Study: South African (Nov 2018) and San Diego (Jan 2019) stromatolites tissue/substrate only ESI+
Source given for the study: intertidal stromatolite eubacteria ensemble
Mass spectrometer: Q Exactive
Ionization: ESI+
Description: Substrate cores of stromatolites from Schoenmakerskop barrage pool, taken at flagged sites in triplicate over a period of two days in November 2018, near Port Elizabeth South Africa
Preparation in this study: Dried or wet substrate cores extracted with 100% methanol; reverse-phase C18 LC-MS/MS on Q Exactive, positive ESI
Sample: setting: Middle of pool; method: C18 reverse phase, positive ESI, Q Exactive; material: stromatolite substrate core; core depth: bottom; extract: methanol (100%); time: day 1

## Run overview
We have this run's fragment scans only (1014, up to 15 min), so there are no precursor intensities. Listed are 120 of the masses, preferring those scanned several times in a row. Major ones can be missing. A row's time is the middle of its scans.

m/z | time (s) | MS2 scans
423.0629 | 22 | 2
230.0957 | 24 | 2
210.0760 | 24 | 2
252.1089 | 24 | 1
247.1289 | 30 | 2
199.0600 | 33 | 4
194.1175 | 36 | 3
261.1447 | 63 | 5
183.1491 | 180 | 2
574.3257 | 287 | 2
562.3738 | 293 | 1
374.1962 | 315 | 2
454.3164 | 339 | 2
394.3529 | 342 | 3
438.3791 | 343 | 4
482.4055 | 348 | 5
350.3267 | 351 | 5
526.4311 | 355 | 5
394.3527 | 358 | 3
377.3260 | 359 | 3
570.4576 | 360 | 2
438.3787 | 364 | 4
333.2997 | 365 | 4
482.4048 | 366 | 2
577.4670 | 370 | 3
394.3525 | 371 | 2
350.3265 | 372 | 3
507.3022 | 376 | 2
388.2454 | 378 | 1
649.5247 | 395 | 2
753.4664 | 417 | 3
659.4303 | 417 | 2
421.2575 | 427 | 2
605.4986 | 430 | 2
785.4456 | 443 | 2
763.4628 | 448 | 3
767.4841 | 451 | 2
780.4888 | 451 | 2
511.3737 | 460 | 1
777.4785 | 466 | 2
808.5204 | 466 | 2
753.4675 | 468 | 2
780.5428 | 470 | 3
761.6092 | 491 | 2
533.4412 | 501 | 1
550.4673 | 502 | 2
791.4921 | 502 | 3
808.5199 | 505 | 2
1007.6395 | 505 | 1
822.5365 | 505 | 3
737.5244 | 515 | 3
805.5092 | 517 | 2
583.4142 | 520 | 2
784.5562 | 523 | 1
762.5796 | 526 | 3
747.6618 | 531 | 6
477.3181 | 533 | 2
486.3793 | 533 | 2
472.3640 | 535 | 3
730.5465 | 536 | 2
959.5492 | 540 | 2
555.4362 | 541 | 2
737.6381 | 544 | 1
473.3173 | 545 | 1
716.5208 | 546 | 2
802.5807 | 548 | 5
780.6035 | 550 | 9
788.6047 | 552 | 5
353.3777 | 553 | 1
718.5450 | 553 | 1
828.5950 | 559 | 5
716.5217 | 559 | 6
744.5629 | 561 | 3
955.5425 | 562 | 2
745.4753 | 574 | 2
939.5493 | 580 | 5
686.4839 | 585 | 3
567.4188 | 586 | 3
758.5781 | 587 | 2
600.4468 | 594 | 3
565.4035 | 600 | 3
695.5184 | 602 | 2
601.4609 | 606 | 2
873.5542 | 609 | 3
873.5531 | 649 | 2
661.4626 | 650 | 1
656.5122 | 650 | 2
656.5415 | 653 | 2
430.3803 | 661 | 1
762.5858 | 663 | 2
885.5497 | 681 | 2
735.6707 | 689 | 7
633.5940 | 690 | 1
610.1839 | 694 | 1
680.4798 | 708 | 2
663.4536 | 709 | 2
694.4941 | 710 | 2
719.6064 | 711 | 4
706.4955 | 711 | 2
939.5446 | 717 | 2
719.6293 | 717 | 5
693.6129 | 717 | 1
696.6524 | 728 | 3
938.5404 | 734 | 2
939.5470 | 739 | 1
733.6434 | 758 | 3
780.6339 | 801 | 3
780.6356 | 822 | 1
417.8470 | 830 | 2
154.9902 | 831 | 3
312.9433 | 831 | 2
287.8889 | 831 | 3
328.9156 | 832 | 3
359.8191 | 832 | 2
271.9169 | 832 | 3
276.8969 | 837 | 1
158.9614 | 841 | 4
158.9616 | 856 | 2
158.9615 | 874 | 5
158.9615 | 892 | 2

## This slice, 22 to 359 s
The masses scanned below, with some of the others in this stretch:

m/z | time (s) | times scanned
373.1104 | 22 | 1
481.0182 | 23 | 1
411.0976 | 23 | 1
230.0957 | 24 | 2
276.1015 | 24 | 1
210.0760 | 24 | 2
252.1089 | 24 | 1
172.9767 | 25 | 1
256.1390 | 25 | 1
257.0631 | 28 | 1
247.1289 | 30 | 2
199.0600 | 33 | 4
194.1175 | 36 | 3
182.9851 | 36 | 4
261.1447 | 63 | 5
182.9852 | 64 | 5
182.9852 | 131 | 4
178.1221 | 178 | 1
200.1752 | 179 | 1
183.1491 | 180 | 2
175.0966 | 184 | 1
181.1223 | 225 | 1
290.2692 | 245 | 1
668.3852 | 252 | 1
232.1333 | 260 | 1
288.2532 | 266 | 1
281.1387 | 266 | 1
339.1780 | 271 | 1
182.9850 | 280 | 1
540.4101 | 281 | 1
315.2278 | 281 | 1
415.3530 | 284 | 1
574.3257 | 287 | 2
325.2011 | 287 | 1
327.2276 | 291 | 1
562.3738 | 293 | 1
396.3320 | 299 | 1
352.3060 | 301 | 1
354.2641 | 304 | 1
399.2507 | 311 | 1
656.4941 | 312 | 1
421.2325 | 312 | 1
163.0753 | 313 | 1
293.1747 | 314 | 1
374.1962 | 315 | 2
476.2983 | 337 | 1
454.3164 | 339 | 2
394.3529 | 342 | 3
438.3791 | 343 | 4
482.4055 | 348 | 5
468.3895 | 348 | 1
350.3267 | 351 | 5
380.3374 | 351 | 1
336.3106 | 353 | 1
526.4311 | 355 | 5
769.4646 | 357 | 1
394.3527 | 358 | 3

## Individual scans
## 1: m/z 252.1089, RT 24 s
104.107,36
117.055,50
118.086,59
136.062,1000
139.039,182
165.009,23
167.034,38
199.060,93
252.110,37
[M+H]+ of C10H13N5O3; best candidate, uncertain: Deoxyadenosine, Nc1ncnc2c1ncn2C1CC(O)C(CO)O1.
Peaks: m/z 117.055 C5H9O3+; m/z 136.062 C5H6N5+; m/z 139.039 C7H7O3+; m/z 252.110 precursor
Structure candidates for C10H13N5O3 [M+H]+, most likely first: Deoxyadenosine, Nc1ncnc2c1ncn2C1CC(O)C(CO)O1 (0.54); 5'-deoxyadenosine, CC1OC(n2cnc3c(N)ncnc32)C(O)C1O (0.05); other (0.41)

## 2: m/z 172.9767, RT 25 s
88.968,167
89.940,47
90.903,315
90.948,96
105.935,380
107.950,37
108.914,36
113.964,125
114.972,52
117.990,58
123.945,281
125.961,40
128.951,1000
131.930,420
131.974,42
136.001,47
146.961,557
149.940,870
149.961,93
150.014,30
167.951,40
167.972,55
Reads as inorganic or metal-containing ion.

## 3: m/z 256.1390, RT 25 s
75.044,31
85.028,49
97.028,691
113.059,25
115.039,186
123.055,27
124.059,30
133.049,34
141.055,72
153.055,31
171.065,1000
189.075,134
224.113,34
Ion C9H22NO7+, likely [M+NH4]+ of C9H18O7; structure open.
Peaks: m/z 85.028 C4H5O2+; m/z 97.028 C5H5O2+; m/z 115.039 C5H7O3+; m/z 141.055 C7H9O3+; m/z 171.065 C8H11O4+; m/z 189.075 C8H13O5+

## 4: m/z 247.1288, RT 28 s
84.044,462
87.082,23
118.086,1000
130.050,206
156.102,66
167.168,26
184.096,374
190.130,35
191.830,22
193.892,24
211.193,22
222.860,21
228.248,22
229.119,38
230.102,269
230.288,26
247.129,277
Likely gamma-glutamylvaline, CC(C)C(NC(=O)CCC(N)C(=O)O)C(=O)O (C10H18N2O5, [M+H]+).
Peaks: m/z 84.044 C4H6NO+; m/z 118.086 C5H12NO2+ (*NC(C(=O)O)C(C)C); m/z 130.050 C5H8NO3+ (*C(=O)CCC(N)C(=O)O); m/z 156.102 C8H14NO2+ (C2H5NO3 lost); m/z 184.096 C9H14NO3+ (CH5NO2 lost); m/z 230.102 C10H16NO5+ (NH3 lost); m/z 247.129 precursor
Structure candidates for C10H18N2O5 [M+H]+, most likely first: gamma-glutamylvaline, CC(C)C(NC(=O)CCC(N)C(=O)O)C(=O)O (0.72); 2-amino-5-[[(1S)-1-carboxybutyl]amino]-5-oxopentanoic acid, CCCC(NC(=O)CCC(N)C(=O)O)C(=O)O (0.08); other (0.20)

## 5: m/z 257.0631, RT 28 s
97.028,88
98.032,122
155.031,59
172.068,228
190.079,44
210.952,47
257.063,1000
Ion C9H14NaO7+, likely [M+Na]+ of C9H14O7; structure open.

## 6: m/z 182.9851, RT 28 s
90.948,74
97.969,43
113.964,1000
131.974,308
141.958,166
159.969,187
Reads as inorganic or metal-containing ion.

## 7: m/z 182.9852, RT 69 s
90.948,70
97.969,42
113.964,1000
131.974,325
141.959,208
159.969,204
Reads as inorganic or metal-containing ion.

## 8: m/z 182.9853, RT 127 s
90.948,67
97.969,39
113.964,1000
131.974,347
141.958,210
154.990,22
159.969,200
Reads as inorganic or metal-containing ion.

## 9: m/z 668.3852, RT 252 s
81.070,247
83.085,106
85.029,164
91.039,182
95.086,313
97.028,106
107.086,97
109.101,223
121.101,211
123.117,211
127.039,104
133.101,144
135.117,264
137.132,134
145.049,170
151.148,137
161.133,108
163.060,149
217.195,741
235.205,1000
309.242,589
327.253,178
Tentative composition C31H58NO14+.
Peaks: m/z 81.070 C6H9+; m/z 83.085 C6H11+; m/z 85.029 C4H5O2+; m/z 91.039 C3H7O3+; m/z 95.086 C7H11+; m/z 97.028 C5H5O2+; m/z 107.086 C8H11+; m/z 109.101 C8H13+; m/z 121.101 C9H13+; m/z 123.117 C9H15+; m/z 127.039 C6H7O3+; m/z 133.101 C10H13+; m/z 135.117 C10H15+; m/z 137.132 C10H17+; m/z 145.049 C6H9O4+; m/z 151.148 C11H19+; m/z 161.133 C12H17+; m/z 163.060 C6H11O5+; m/z 217.195 C16H25+; m/z 235.205 C16H27O+; m/z 309.242 C19H33O3+; m/z 327.253 C19H35O4+

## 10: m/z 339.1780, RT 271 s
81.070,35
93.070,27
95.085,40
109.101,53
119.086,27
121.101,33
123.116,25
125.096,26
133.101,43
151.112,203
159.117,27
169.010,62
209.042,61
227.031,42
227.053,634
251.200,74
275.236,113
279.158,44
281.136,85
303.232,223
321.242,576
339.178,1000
Ion C16H28NaO6+, likely [M+Na]+ of C16H28O6; structure open. This ion alone may not settle the call.
Peaks: m/z 81.070 C6H9+; m/z 93.070 C7H9+; m/z 95.085 C7H11+; m/z 109.101 C8H13+; m/z 119.086 C9H11+; m/z 121.101 C9H13+; m/z 125.096 C8H13O+; m/z 133.101 C10H13+; m/z 151.112 C10H15O+; m/z 159.117 C12H15+; m/z 169.010 C5H6NaO5+; m/z 209.042 C8H10NaO5+; m/z 227.053 C8H12NaO6+; m/z 279.158 C16H23O4+; m/z 281.136 C13H22NaO5+ (C3H6O lost); m/z 339.178 precursor

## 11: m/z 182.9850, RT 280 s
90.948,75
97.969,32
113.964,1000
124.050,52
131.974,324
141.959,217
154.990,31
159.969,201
Reads as inorganic or metal-containing ion.

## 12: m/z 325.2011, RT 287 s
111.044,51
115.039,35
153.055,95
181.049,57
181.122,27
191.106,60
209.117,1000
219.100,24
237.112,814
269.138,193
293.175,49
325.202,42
Ion C18H29O5+, likely [M+H]+ of C18H28O5; structure open.
Peaks: m/z 111.044 C6H7O2+; m/z 153.055 C8H9O3+; m/z 181.049 C9H9O4+; m/z 191.106 C12H15O2+; m/z 209.117 C12H17O3+; m/z 237.112 C13H17O4+ (C5H12O lost); m/z 269.138 C14H21O5+ (C4H8 lost); m/z 293.175 C17H25O4+ (CH4O lost); m/z 325.202 precursor

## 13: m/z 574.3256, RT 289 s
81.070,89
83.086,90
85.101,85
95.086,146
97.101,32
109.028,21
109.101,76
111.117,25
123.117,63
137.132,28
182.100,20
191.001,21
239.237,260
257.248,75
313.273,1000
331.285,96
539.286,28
A weak lead: SQMG 16:0, C25H48O11S, [M+NH4]+.
Peaks: m/z 81.070 C6H9+; m/z 83.086 C6H11+; m/z 85.101 C6H13+; m/z 95.086 C7H11+; m/z 109.101 C8H13+; m/z 123.117 C9H15+; m/z 239.237 C16H31O+; m/z 257.248 C16H33O2+; m/z 313.273 C19H37O3+; m/z 331.285 C19H39O4+

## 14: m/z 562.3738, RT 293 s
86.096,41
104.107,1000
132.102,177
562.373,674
Tentatively LDGCC 22:6, CCC=CCC=CCC=CCC=CCC=CCC=CCCC(=O)OCC(O)COC(OCC[N+](C)(C)C)C(=O)[O-] or a related isomer (C32H51NO7, [M+H]+).
Peaks: m/z 86.096 C5H12N+; m/z 104.107 C5H14NO+; m/z 132.102 C6H14NO2+; m/z 562.373 precursor

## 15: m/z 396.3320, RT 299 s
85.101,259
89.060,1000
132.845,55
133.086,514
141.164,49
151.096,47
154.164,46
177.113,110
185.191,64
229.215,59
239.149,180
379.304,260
Tentatively 2-[2-[2-[2-(2-decoxyethoxy)ethoxy]ethoxy]ethoxy]ethanol, CCCCCCCCCCOCCOCCOCCOCCOCCO or a related isomer (C20H42O6, [M+NH4]+).
Peaks: m/z 85.101 C6H13+; m/z 89.060 C4H9O2+; m/z 133.086 C6H13O3+; m/z 141.164 C10H21+; m/z 151.096 C6H15O4+; m/z 177.113 C8H17O4+; m/z 239.149 C10H23O6+; m/z 379.304 C20H43O6+ (NH3 lost)

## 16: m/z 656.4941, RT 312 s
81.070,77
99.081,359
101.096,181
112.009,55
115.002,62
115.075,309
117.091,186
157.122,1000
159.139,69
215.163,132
Ion C33H70NO11+, likely [M+NH4]+ of C33H66O11; structure open. Likely class: Organooxygen compounds.
Peaks: m/z 81.070 C6H9+; m/z 99.081 C6H11O+; m/z 101.096 C6H13O+; m/z 115.002 C4H3O4+; m/z 115.075 C6H11O2+; m/z 117.091 C6H13O2+; m/z 157.122 C9H17O2+; m/z 215.163 C12H23O3+
Structure candidates for C33H66O11 [M+NH4]+, most likely first: C=CCOCC(C)OCC(C)OCC(C)OCC(C)OCC(C)OCC(C)OCC(C)OCC(C)OCC(C)OCC(C)O (in silico) (0.15); C=CCOC(C)COC(C)COC(C)COC(C)COC(C)COC(C)COC(C)COC(C)COC(C)COC(C)CO (in silico) (0.05); other (0.80)

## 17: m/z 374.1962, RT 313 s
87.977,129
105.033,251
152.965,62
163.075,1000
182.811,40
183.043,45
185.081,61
Tentative composition C21H28NO5+.
Peaks: m/z 105.033 C7H5O+; m/z 163.075 C10H11O2+; m/z 183.043 C12H7O2+; m/z 185.081 C9H13O4+
Structure candidates for C21H24O5 [M+NH4]+, most likely first: CC(COC(C)C(C)OC(=O)c1ccccc1)OC(=O)c1ccccc1 (in silico) (0.12); other (0.88)

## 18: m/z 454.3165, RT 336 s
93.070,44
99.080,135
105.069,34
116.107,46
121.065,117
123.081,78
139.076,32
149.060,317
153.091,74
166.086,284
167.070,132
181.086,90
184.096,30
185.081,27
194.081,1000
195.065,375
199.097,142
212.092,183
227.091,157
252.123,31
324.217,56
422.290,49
Ion C25H44NO6+, likely [M+H]+ of C25H43NO6; structure open. This ion alone may not settle the call.
Peaks: m/z 93.070 C7H9+; m/z 99.080 C6H11O+; m/z 116.107 C6H14NO+; m/z 121.065 C8H9O+; m/z 123.081 C8H11O+; m/z 149.060 C9H9O2+; m/z 153.091 C9H13O2+; m/z 166.086 C9H12NO2+; m/z 167.070 C9H11O3+; m/z 181.086 C10H13O3+; m/z 194.081 C10H12NO3+; m/z 195.065 C10H11O4+; m/z 199.097 C10H15O4+; m/z 212.092 C10H14NO4+; m/z 227.091 C11H15O5+; m/z 324.217 C18H30NO4+; m/z 422.290 C24H40NO5+ (CH4O lost)

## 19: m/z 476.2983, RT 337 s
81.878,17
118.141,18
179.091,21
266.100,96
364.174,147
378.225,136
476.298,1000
Comes out with scan 18, and together they fit one molecule, C25H43NO6, as [M+H]+ there and [M+Na]+ here. That would make the ion C25H43NNaO6+.
Peaks: m/z 179.091 C7H15O5+; m/z 266.100 C11H17NNaO5+; m/z 364.174 C17H27NNaO6+; m/z 378.225 C19H33NNaO5+ (C6H10O lost); m/z 476.298 precursor

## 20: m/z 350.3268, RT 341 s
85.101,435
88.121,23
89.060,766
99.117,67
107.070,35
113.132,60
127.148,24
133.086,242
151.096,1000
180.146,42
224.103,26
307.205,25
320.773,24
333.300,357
Tentatively 2-[2-(2-tridecoxyethoxy)ethoxy]ethanol, CCCCCCCCCCCCCOCCOCCOCCO or a related isomer (C19H40O4, [M+NH4]+).
Peaks: m/z 85.101 C6H13+; m/z 99.117 C7H15+; m/z 113.132 C8H17+; m/z 151.096 C6H15O4+; m/z 333.300 C19H41O4+ (NH3 lost)

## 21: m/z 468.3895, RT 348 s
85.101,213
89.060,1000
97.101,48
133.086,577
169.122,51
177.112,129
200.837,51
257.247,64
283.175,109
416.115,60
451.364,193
Ion C24H54NO7+, likely [M+NH4]+ of C24H50O7; structure open.
Peaks: m/z 85.101 C6H13+; m/z 97.101 C7H13+; m/z 169.122 C10H17O2+; m/z 257.247 C16H33O2+; m/z 283.175 C12H27O7+; m/z 451.364 C24H51O7+ (NH3 lost)
Structure candidates for C24H50O7 [M+NH4]+, most likely first: Hexaethylene glycol monododecyl ether, CCCCCCCCCCCCOCCOCCOCCOCCOCCOCCO (0.38); CCCCCCCCCCC(C)OCCOCCOCCOCCOCCOCCO (in silico) (0.05); other (0.57)

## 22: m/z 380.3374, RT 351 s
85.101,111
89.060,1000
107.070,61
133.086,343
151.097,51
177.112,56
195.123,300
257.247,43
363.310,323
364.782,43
[M+NH4]+ of C20H42O5; probably 3,6,9,12-Tetraoxatetracosan-1-ol, CCCCCCCCCCCCOCCOCCOCCOCCO or a near isomer.
Peaks: m/z 85.101 C6H13+; m/z 107.070 C4H11O3+; m/z 151.097 C6H15O4+; m/z 195.123 C8H19O5+; m/z 363.310 C20H43O5+ (NH3 lost)

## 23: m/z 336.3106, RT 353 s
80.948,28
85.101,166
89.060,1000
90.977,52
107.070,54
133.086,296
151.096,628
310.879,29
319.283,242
[M+NH4]+ of C18H38O4; probably Triethylene Glycol Monododecyl Ether, CCCCCCCCCCCCOCCOCCOCCO or a near isomer.
Peaks: m/z 85.101 C6H13+; m/z 107.070 C4H11O3+; m/z 151.096 C6H15O4+; m/z 319.283 C18H39O4+ (NH3 lost)

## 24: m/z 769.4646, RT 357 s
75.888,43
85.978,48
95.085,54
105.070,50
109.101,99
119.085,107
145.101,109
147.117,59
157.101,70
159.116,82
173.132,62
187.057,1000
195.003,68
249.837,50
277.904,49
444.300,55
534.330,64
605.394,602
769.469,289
Ion C46H66NaO8+, likely [M+Na]+ of C46H66O8; structure open.
Peaks: m/z 95.085 C7H11+; m/z 105.070 C8H9+; m/z 109.101 C8H13+; m/z 119.085 C9H11+; m/z 145.101 C11H13+; m/z 147.117 C11H15+; m/z 157.101 C12H13+; m/z 159.116 C12H15+; m/z 173.132 C13H17+; m/z 187.057 C6H12NaO5+; m/z 605.394 C40H54NaO3+; m/z 769.469 precursor

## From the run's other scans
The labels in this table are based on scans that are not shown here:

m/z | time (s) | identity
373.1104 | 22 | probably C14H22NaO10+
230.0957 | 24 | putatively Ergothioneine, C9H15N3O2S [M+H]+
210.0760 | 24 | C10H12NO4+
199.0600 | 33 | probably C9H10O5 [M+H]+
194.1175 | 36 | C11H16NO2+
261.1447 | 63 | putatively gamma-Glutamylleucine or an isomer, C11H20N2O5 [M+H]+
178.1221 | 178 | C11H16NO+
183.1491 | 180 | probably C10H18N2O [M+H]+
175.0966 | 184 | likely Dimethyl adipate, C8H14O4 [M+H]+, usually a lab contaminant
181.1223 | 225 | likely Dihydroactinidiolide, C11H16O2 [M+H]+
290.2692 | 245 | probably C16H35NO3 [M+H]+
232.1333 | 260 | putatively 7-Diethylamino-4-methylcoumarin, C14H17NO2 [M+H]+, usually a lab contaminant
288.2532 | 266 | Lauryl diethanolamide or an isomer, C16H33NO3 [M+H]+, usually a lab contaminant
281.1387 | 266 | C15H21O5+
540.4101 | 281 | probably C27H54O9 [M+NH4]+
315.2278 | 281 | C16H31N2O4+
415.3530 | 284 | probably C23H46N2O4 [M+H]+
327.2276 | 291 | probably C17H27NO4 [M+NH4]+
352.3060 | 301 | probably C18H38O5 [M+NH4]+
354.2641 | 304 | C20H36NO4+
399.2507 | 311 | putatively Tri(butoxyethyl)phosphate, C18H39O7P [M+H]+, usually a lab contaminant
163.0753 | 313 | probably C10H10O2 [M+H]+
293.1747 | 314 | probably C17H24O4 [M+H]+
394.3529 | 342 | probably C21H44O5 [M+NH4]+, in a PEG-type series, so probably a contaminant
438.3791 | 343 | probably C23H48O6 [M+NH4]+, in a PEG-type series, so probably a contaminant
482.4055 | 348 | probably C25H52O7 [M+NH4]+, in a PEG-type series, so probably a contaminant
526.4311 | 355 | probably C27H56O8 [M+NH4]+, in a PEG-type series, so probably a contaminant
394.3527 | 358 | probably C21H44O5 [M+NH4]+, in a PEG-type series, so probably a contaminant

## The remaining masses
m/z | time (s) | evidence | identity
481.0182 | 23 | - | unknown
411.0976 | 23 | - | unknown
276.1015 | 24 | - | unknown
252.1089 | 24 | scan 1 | tentatively Deoxyadenosine, C10H13N5O3 [M+H]+
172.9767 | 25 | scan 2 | probably an inorganic or metal-containing ion
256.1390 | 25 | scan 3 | probably C9H18O7 [M+NH4]+
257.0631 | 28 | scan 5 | probably C9H14O7 [M+Na]+
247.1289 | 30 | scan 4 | likely gamma-glutamylvaline, C10H18N2O5 [M+H]+
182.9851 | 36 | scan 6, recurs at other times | probably an inorganic or metal-containing ion (perhaps background, or a peak's tail)
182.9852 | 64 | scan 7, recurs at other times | probably an inorganic or metal-containing ion (perhaps background, or a peak's tail)
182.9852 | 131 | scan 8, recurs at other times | probably an inorganic or metal-containing ion (perhaps background, or a peak's tail)
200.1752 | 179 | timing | probably [M+NH4]+ of the molecule that gives 183.1491 (C10H18N2O)
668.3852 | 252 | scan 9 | tentatively C31H58NO14+
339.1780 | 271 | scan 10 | probably C16H28O6 [M+Na]+
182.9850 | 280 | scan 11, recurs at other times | probably an inorganic or metal-containing ion (perhaps background, or a peak's tail)
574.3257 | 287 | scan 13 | tentatively SQMG 16:0, C25H48O11S [M+NH4]+
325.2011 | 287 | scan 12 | probably C18H28O5 [M+H]+
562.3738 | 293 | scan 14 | tentatively LDGCC 22:6 or an isomer, C32H51NO7 [M+H]+
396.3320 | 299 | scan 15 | tentatively 2-[2-[2-[2-(2-decoxyethoxy)ethoxy]ethoxy]ethoxy]ethanol or an isomer, C20H42O6 [M+NH4]+, usually a lab contaminant
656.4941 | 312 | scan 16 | probably C33H66O11 [M+NH4]+
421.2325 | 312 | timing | probably [M+Na]+ of the molecule that gives 399.2507 (putatively Tri(butoxyethyl)phosphate), usually a lab contaminant
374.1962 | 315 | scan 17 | tentatively C21H28NO5+
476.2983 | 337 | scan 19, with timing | probably [M+Na]+ of the molecule that gives 454.3164 (C25H43NO6)
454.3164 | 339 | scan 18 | probably C25H43NO6 [M+H]+
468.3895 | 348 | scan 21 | probably C24H50O7 [M+NH4]+
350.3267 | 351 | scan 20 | tentatively 2-[2-(2-tridecoxyethoxy)ethoxy]ethanol or an isomer, C19H40O4 [M+NH4]+, usually a lab contaminant
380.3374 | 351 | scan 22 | likely 3,6,9,12-Tetraoxatetracosan-1-ol or an isomer, C20H42O5 [M+NH4]+, usually a lab contaminant
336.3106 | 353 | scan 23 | likely Triethylene Glycol Monododecyl Ether or an isomer, C18H38O4 [M+NH4]+, usually a lab contaminant
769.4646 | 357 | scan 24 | probably C46H66O8 [M+Na]+

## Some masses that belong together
- At 180 s, 2 masses probably come from one molecule, C10H18N2O: 183.1491 [M+H]+ and 200.1752 [M+NH4]+.
- At 311 s, 2 masses probably come from one molecule, putatively Tri(butoxyethyl)phosphate (C18H39O7P), usually a lab contaminant: 399.2507 [M+H]+ and 421.2325 [M+Na]+.
- At 339 s, 2 masses probably come from one molecule, C25H43NO6: 454.3164 [M+H]+ and 476.2983 [M+Na]+.